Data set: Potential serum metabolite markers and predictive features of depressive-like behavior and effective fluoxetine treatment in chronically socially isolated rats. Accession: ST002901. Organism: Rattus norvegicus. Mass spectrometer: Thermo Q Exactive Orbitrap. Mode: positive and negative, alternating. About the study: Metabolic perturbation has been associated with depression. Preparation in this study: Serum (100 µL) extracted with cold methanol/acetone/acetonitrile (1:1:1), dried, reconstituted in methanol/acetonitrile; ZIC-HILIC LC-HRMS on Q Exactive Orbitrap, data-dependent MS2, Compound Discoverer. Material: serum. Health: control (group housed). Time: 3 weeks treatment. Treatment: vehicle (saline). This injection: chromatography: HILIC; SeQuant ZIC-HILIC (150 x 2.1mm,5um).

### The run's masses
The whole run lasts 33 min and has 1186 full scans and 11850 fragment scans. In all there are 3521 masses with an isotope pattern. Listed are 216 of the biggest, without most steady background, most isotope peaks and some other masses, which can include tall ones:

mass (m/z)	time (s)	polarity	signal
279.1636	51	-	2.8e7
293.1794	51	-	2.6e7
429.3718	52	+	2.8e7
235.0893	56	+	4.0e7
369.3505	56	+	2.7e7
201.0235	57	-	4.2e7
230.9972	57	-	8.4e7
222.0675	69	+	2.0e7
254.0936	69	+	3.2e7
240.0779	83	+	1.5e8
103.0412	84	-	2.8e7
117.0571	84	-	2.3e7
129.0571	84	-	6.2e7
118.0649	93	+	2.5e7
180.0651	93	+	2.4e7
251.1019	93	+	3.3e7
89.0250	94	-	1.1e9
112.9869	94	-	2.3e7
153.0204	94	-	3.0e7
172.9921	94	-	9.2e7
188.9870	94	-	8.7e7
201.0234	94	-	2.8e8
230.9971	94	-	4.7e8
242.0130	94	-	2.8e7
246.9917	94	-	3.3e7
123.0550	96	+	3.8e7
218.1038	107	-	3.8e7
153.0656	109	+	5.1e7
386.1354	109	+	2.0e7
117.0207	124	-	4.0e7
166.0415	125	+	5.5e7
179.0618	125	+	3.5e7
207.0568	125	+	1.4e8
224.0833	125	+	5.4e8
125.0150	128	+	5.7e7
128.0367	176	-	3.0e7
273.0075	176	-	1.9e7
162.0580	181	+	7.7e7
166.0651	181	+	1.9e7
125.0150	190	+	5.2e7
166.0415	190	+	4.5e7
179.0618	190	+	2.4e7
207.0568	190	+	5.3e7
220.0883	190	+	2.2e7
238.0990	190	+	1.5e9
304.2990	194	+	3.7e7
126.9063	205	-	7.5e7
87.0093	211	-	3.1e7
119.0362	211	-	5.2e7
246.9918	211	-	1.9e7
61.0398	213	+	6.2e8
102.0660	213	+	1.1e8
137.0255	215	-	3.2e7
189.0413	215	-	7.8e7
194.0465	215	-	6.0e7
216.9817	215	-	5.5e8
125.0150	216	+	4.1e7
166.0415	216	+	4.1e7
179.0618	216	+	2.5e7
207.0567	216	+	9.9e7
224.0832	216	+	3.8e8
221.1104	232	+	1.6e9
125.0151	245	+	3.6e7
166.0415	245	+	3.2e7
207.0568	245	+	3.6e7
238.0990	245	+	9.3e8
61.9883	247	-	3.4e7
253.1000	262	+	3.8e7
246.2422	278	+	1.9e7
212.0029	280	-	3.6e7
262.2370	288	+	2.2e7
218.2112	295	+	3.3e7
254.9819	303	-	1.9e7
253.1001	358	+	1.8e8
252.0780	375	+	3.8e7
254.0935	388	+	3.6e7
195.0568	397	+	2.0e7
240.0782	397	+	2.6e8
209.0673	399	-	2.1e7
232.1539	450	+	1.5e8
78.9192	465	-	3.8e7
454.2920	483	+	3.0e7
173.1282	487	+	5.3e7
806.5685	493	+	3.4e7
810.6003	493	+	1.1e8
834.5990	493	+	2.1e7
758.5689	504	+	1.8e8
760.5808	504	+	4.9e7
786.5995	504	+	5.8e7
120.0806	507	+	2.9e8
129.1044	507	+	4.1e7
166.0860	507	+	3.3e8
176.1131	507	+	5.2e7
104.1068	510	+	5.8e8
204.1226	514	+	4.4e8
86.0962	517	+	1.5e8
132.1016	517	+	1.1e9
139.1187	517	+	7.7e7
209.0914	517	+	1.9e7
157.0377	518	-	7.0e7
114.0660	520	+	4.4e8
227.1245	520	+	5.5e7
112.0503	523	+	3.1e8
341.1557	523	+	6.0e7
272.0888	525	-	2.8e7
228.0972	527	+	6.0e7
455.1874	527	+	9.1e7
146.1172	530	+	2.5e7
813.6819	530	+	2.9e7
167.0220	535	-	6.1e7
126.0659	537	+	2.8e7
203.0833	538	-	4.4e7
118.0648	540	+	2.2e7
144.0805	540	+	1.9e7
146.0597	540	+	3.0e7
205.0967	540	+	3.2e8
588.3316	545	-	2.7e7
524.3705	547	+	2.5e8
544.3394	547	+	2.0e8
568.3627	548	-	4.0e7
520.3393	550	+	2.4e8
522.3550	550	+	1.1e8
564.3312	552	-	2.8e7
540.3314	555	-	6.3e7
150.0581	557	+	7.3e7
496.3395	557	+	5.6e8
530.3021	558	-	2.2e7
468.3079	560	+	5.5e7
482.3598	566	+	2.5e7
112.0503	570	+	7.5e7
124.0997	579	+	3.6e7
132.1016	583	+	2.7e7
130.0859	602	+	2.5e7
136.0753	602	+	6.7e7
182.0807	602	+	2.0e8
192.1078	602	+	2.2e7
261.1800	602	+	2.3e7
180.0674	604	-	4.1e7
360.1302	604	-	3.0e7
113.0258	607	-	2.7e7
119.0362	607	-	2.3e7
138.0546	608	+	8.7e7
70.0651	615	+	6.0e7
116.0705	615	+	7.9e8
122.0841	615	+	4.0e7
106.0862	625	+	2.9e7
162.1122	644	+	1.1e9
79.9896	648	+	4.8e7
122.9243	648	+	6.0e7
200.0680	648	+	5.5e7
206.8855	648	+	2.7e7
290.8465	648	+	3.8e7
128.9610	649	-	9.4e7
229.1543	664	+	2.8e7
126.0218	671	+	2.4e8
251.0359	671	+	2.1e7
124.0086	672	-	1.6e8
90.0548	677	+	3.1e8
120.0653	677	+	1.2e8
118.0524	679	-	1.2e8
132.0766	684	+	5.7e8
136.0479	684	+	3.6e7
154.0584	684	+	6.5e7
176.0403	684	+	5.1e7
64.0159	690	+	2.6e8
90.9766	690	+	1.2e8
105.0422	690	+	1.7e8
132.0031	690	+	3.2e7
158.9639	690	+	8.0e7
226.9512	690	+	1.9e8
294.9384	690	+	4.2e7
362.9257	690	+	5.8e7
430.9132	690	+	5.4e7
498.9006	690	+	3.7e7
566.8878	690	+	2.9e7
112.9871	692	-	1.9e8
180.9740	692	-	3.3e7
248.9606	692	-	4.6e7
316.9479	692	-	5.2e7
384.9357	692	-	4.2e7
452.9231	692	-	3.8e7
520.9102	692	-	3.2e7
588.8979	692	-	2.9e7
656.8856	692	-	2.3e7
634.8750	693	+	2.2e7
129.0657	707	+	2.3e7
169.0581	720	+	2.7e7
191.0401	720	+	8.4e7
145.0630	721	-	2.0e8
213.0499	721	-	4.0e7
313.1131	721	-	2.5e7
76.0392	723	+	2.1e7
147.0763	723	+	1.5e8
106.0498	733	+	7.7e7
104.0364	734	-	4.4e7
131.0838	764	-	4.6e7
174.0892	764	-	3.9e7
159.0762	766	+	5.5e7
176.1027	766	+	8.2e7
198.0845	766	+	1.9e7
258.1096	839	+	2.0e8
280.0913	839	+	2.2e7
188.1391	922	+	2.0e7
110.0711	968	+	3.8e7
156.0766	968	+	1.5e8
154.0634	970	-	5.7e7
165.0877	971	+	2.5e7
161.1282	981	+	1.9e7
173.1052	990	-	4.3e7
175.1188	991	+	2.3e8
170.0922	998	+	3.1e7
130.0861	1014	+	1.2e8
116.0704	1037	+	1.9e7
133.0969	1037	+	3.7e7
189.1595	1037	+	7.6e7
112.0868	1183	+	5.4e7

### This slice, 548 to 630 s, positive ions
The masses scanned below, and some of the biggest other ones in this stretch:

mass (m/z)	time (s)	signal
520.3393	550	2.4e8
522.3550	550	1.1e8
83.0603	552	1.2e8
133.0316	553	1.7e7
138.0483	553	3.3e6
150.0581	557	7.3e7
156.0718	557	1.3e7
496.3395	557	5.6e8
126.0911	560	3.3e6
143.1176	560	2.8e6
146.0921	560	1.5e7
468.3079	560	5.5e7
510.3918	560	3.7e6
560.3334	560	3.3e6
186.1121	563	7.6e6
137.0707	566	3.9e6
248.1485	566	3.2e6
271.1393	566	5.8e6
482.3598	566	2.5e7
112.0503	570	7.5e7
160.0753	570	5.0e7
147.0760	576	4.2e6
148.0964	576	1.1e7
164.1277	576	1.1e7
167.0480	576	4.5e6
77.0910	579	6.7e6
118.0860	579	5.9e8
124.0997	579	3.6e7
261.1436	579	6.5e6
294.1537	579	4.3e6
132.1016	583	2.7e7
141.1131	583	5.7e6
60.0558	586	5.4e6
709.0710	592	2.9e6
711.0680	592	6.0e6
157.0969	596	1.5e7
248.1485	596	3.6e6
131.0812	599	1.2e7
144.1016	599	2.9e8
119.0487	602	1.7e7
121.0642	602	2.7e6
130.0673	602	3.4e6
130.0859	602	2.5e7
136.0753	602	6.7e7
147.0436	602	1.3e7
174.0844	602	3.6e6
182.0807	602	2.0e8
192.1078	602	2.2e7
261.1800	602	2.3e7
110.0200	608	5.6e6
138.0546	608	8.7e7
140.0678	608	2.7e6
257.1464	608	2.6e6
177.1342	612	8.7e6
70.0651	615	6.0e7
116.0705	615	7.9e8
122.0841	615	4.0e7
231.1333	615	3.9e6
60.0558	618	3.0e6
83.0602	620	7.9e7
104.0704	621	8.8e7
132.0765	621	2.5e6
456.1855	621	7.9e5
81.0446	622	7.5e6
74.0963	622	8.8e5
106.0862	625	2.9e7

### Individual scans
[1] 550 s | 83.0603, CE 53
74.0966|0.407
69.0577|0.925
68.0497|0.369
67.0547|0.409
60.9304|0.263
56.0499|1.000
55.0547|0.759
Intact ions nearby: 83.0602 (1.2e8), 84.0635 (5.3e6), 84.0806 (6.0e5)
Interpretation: C4H7N2+; most likely C4H6N2 as [M+H]+. No structure assigned.

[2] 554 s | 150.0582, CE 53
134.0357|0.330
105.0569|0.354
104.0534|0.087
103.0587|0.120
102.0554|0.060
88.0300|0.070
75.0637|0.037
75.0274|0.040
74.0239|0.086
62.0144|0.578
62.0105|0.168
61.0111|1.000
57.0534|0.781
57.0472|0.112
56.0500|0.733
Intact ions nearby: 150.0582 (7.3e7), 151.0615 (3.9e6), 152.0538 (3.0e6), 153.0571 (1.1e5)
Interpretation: Likely Methionine, CSCCC(N)C(=O)O (C5H11NO2S, [M+H]+). (p = 0.85).
Possible structures for C5H11NO2S [M+H]+ (probability):
  Methionine, CSCCC(N)C(=O)O: 85%
  none of these: 15%
Peaks:
  104.0534 = C4H10NS+
  102.0554 = C4H8NO2+
  74.0239 = C2H4NO2+
  61.0111 = C2H5S+
  56.0500 = C3H6N+

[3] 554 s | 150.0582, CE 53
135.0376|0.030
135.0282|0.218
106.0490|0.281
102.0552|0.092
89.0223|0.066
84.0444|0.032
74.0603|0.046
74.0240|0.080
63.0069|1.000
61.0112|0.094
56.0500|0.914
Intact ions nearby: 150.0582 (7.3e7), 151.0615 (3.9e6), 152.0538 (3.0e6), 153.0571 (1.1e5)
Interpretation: Ion formula C5H12NO2S+; adduct and structure open. Much of the strong signal is not assigned to this ion.

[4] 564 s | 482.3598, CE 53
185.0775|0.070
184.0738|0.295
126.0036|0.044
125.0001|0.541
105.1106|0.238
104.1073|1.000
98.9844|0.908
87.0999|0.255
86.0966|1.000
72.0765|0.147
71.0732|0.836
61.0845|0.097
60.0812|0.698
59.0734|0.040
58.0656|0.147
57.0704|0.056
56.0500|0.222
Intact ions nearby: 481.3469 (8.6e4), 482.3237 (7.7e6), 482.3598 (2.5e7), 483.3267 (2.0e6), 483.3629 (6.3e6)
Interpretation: C24H53NO6P+; most likely C24H52NO6P as [M+H]+. No structure assigned. (p = 0.82).
Peaks:
  184.0738 = C5H15NO4P+
  125.0001 = C2H6O4P+
  104.1073 = C5H14NO+
  98.9844 = H4O4P+
  86.0966 = C5H12N+
  60.0812 = C3H10N+
  58.0656 = C3H8N+
  57.0704 = C4H9+
  56.0500 = C3H6N+

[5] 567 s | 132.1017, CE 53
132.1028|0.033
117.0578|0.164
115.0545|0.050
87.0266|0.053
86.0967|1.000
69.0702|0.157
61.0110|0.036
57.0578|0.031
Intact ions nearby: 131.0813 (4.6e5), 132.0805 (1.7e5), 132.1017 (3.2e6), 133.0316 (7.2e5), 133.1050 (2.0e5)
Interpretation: Tentatively Isoleucine, CCC(C)C(N)C(=O)O or a related isomer (C6H13NO2, [M+H]+). (p = 0.52).
Possible structures for C6H13NO2 [M+H]+ (probability):
  Isoleucine, CCC(C)C(N)C(=O)O: 13%
  Leucine, CC(C)CC(N)C(=O)O: 9%
  Norleucine, CCCCC(N)C(=O)O: 3%
  none of these: 75%
Peaks:
  132.1028 = C6H14NO2+ (precursor)
  86.0967 = C5H12N+
  69.0702 = C5H9+

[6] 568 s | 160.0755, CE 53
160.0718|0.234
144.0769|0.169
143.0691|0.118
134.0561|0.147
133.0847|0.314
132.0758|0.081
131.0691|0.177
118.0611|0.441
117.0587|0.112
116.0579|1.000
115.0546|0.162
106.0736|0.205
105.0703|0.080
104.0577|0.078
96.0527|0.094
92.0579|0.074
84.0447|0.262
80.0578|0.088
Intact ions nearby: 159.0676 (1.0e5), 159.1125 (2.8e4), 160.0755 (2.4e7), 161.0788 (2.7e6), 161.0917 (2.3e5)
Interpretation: Best ion formula, uncertain: C10H10NO+. A better scan would help confirm this. Much of the strong signal is not assigned to this ion.

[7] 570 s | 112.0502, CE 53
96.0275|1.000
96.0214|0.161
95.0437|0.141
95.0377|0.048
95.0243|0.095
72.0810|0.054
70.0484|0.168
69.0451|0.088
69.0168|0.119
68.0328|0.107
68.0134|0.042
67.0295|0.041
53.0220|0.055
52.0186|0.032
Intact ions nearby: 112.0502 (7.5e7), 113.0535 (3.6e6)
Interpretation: C4H6N3O+; most likely C4H5N3O as [M+H]+. No structure assigned. Much of the strong signal is not assigned to this ion.

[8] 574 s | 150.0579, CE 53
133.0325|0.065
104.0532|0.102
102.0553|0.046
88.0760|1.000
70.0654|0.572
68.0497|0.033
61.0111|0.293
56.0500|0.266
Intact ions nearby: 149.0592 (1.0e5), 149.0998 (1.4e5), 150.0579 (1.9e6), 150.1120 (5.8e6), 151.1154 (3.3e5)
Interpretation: Tentatively Methionine, CSCCC(N)C(=O)O (C5H11NO2S, [M+H]+). (p = 0.68) The spectrum may be mixed.
Possible structures for C5H11NO2S [M+H]+ (probability):
  Methionine, CSCCC(N)C(=O)O: 68%
  none of these: 32%
Peaks:
  133.0325 = C5H9O2S+
  104.0532 = C4H10NS+
  102.0553 = C4H8NO2+
  88.0760 = C4H10NO+
  70.0654 = C4H8N+
  61.0111 = C2H5S+
  56.0500 = C3H6N+

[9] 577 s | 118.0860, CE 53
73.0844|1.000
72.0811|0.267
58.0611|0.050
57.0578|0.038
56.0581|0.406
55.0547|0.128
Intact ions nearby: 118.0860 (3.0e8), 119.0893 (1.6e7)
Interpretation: Ion formula C5H12NO2+; adduct and structure open. Much of the strong signal is not assigned to this ion.

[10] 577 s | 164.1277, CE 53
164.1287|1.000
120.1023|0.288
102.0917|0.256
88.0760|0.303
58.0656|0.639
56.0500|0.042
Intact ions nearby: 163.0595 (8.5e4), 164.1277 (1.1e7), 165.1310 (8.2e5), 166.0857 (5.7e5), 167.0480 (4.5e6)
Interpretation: Ion formula C7H18NO3+; adduct and structure open. (p = 0.96).
Peaks:
  164.1287 = C7H18NO3+ (precursor)
  120.1023 = C5H14NO2+
  102.0917 = C5H12NO+
  88.0760 = C4H10NO+
  58.0656 = C3H8N+
  56.0500 = C3H6N+

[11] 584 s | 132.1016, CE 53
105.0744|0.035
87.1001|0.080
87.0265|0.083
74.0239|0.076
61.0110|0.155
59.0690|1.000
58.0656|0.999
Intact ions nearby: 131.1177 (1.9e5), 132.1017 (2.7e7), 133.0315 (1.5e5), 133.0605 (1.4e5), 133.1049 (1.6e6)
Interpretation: C6H14NO2+; most likely C6H13NO2 as [M+H]+. No structure assigned. Much of the strong signal is not assigned to this ion.

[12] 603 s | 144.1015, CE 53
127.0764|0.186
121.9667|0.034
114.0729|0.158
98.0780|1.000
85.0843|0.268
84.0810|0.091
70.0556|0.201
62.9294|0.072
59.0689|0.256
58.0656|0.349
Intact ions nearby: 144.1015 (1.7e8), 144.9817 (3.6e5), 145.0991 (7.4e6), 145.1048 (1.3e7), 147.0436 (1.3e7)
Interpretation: Ion formula C7H14NO2+; adduct and structure open. Much of the strong signal is not assigned to this ion.

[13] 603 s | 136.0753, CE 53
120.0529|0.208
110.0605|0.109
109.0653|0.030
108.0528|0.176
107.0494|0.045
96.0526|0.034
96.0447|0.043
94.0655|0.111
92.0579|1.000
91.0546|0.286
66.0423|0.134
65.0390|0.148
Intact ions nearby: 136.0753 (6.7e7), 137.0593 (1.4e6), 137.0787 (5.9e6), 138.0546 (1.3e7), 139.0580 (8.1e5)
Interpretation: Ion formula C8H10NO+; adduct and structure open. Much of the strong signal is not assigned to this ion.

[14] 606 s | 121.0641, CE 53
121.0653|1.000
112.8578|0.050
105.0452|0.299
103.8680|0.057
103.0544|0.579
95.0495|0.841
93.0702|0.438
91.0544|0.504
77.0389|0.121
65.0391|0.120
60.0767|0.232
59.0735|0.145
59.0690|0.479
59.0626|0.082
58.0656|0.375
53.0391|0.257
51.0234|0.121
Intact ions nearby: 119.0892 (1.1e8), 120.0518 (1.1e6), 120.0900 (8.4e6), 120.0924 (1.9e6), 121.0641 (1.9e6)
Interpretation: Ion formula C8H9O+; adduct and structure open. (p = 0.95).
Peaks:
  121.0653 = C8H9O+ (precursor)
  103.0544 = C8H7+
  95.0495 = C6H7O+
  93.0702 = C7H9+
  91.0544 = C7H7+
  77.0389 = C6H5+
  65.0391 = C5H5+
  53.0391 = C4H5+
  51.0234 = C4H3+

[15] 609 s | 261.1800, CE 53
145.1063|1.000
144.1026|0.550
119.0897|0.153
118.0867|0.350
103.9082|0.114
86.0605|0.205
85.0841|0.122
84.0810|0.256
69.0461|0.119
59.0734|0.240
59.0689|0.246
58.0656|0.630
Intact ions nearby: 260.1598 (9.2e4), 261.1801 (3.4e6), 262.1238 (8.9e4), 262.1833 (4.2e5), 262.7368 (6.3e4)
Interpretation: No confident match or formula.

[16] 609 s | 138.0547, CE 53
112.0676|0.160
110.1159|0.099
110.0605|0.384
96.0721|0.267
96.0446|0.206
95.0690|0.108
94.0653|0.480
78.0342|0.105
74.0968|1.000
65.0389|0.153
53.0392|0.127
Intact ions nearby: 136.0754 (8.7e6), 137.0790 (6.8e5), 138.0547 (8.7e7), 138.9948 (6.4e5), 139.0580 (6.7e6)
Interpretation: Ion formula C7H8NO2+; adduct and structure open. Much of the strong signal is not assigned to this ion.

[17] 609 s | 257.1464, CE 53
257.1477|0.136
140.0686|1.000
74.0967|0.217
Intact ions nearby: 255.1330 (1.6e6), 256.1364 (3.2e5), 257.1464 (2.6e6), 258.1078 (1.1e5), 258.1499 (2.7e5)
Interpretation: Ion formula C10H22N2NaO4+; adduct and structure open. (p = 0.97).
Peaks:
  257.1477 = C10H22N2NaO4+ (precursor)
  140.0686 = C5H11NNaO2+
  74.0967 = C4H12N+

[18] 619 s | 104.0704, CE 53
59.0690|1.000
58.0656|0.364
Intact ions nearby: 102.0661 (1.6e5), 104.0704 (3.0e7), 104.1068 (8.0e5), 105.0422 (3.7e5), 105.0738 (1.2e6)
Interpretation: C4H10NO2+; most likely C4H9NO2 as [M+H]+. No structure assigned. Much of the strong signal is not assigned to this ion.

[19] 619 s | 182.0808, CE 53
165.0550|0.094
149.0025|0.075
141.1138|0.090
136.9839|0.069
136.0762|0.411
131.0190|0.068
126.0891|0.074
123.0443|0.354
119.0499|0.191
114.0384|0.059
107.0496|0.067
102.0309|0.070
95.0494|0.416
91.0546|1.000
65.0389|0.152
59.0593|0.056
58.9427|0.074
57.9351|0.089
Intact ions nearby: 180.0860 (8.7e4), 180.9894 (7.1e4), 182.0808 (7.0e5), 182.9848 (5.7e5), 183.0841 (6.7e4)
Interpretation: Likely Tyrosine, NC(Cc1ccc(O)cc1)C(=O)O (C9H11NO3, [M+H]+). (p = 0.74).
Possible structures for C9H11NO3 [M+H]+ (probability):
  Tyrosine, NC(Cc1ccc(O)cc1)C(=O)O: 74%
  none of these: 26%
Peaks:
  165.0550 = C9H9O3+
  136.0762 = C8H10NO+ tyrosine immonium
  123.0443 = C7H7O2+
  119.0499 = C8H7O+
  107.0496 = C7H7O+ hydroxybenzyl
  95.0494 = C6H7O+ (piece *c1ccc(O)cc1)
  91.0546 = C7H7+ benzyl/tropylium
  65.0389 = C5H5+

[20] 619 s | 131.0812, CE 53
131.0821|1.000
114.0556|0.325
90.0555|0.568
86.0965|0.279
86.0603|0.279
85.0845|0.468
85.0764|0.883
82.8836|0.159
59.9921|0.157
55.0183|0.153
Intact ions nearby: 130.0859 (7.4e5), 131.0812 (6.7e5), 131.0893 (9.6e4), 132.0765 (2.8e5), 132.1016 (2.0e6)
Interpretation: Mass differences fit NH3 to 114.0556, CH3NO to 86.0603, CH2O2 to 85.0764.

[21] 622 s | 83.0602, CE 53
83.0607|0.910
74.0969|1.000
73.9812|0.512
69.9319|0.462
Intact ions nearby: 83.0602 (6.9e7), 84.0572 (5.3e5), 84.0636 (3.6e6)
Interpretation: Best ion formula, uncertain: C4H7N2+. Much of the strong signal is not assigned to this ion.

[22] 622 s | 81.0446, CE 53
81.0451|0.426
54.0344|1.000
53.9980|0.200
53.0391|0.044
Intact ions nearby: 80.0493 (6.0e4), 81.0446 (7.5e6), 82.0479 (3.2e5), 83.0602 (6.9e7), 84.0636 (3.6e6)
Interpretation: C4H5N2+; most likely C4H4N2 as [M+H]+. No structure assigned. (p = 0.89).
Possible structures (probability):
  Pyrimidine, c1cncnc1 as [M+H]+: 18%
  1H-imidazol-5-ylmethanol, OCc1cnc[nH]1 as [M+H-H2O]+: 7%
  Pyrazine, c1cnccn1 as [M+H]+: 3%
  none of these: 72%
Peaks:
  81.0451 = C4H5N2+ (precursor)
  54.0344 = C3H4N+

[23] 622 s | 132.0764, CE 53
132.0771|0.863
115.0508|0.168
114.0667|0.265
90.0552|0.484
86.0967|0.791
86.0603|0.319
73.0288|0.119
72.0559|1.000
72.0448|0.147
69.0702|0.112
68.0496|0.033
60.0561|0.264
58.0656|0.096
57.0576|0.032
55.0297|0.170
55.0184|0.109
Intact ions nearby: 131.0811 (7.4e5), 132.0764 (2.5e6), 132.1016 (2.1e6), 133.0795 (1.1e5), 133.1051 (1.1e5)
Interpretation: Likely 3-Guanidinopropionic acid, NC(N)=NCCC(=O)O (C4H9N3O2, [M+H]+). (p = 0.72).
Possible structures for C4H9N3O2 [M+H]+ (probability):
  3-Guanidinopropionic acid, NC(N)=NCCC(=O)O: 72%
  3-(hydrazinylmethylideneamino)propanoic acid, NN=CNCCC(=O)O: 5%
  none of these: 23%
Peaks:
  132.0771 = C4H10N3O2+ (precursor)
  115.0508 = C4H7N2O2+
  114.0667 = C4H8N3O+
  90.0552 = C3H8NO2+
  73.0288 = C3H5O2+
  72.0448 = C3H6NO+
  58.0656 = C3H8N+
  55.0297 = C2H3N2+
  55.0184 = C3H3O+

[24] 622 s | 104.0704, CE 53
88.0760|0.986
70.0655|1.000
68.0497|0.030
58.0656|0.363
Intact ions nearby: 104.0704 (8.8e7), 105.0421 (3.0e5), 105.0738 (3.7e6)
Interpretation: C4H10NO2+; most likely C4H9NO2 as [M+H]+. No structure assigned.

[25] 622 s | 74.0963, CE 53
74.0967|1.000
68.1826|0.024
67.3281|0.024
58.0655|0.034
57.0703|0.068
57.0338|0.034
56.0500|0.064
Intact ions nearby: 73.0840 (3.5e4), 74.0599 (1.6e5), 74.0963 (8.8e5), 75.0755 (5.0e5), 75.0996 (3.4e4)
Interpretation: Tentatively N-Butylamine, CCCCN (C4H11N, [M+H]+).

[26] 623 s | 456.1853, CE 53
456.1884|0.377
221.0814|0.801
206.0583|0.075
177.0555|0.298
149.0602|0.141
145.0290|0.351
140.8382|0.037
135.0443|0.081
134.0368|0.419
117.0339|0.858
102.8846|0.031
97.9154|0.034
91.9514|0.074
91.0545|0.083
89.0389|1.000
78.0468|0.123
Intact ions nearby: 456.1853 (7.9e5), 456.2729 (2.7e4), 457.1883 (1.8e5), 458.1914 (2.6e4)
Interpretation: C21H30NO10+ fits the precursor's mass; [M+NH4]+ of C21H26O10. Structure not assigned.
Peaks:
  456.1884 = C21H30NO10+ (precursor)
  221.0814 = C12H13O4+
  177.0555 = C10H9O3+
  149.0602 = C9H9O2+
  145.0290 = C9H5O2+
  135.0443 = C8H7O2+
  134.0368 = C8H6O2+•
  117.0339 = C8H5O+
  91.0545 = C7H7+
  89.0389 = C7H5+
  78.0468 = C6H6+•

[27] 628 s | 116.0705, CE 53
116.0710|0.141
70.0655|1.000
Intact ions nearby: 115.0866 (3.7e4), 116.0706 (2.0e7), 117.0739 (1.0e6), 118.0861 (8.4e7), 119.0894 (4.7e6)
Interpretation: Likely Proline, O=C(O)C1CCCN1 (C5H9NO2, [M+H]+). A better scan would help confirm this. (p = 0.75).
Possible structures for C5H9NO2 [M+H]+ (probability):
  Proline, O=C(O)C1CCCN1: 75%
  2-(prop-1-enylamino)acetic acid, CC=CNCC(=O)O: 3%
  none of these: 22%
Peaks:
  116.0710 = C5H10NO2+ (precursor)
  70.0655 = C4H8N+ pyrrolinium (proline/pyrrolidine immonium)

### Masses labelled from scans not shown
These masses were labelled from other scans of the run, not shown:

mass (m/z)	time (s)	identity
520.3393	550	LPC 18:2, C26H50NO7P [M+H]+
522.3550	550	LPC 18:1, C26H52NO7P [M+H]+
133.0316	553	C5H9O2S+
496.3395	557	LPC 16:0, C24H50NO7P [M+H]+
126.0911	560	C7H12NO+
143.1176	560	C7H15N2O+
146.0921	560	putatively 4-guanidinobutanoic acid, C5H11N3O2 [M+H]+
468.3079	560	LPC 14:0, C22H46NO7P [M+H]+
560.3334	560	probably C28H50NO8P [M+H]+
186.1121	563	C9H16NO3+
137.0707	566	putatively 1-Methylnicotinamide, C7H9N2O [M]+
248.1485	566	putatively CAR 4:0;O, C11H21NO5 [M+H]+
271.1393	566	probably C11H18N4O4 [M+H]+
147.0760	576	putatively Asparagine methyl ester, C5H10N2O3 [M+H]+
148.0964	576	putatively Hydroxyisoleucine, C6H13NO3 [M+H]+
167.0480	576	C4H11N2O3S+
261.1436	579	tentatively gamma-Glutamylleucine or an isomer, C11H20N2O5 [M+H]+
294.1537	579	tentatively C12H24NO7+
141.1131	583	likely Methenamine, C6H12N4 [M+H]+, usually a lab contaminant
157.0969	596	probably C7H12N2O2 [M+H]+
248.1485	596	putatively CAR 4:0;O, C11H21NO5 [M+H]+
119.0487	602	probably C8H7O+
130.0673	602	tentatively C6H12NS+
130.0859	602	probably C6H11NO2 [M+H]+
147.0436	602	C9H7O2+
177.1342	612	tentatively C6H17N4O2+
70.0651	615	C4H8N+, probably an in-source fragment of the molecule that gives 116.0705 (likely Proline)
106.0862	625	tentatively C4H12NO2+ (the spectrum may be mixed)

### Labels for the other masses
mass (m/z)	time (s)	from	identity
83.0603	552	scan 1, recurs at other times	probably C4H6N2 [M+H]+ (perhaps background, or a peak's tail)
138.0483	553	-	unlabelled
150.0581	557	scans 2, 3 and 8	likely Methionine, C5H11NO2S [M+H]+
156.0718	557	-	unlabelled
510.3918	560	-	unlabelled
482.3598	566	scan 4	probably C24H52NO6P [M+H]+
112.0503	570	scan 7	probably C4H5N3O [M+H]+ (the spectrum may be mixed)
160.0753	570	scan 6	tentatively C10H10NO+ (the spectrum may be mixed)
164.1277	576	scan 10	C7H18NO3+
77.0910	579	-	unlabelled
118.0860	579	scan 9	probably C5H12NO2+ (the spectrum may be mixed)
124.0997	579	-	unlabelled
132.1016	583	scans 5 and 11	tentatively Isoleucine or an isomer, C6H13NO2 [M+H]+
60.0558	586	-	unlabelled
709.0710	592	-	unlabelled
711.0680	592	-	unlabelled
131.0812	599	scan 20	unlabelled
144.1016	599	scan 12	probably C7H14NO2+ (the spectrum may be mixed)
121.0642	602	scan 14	C8H9O+
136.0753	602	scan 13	probably C8H10NO+ (the spectrum may be mixed)
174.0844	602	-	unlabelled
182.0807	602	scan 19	likely Tyrosine, C9H11NO3 [M+H]+
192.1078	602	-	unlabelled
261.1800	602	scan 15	unlabelled
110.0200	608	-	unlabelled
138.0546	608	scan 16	probably C7H8NO2+ (the spectrum may be mixed)
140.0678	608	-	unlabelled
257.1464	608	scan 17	C10H22N2NaO4+
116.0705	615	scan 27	likely Proline, C5H9NO2 [M+H]+
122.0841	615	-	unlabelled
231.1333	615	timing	probably [2M+H]+ of the molecule that gives 116.0705 (likely Proline)
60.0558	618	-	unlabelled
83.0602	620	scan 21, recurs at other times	tentatively C4H7N2+ (the spectrum may be mixed) (perhaps background, or a peak's tail)
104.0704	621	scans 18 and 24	probably C4H9NO2 [M+H]+ (the spectrum may be mixed)
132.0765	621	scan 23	likely 3-Guanidinopropionic acid, C4H9N3O2 [M+H]+
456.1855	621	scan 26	probably C21H26O10 [M+NH4]+
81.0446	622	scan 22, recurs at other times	probably C4H4N2 [M+H]+ (perhaps background, or a peak's tail)
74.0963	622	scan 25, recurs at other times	tentatively N-Butylamine, C4H11N [M+H]+ (perhaps background, or a peak's tail)

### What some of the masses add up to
- At 615 s, 3 masses probably come from one molecule, likely Proline (C5H9NO2): 116.0705 [M+H]+, 231.1333 [2M+H]+ and 70.0651 fragment.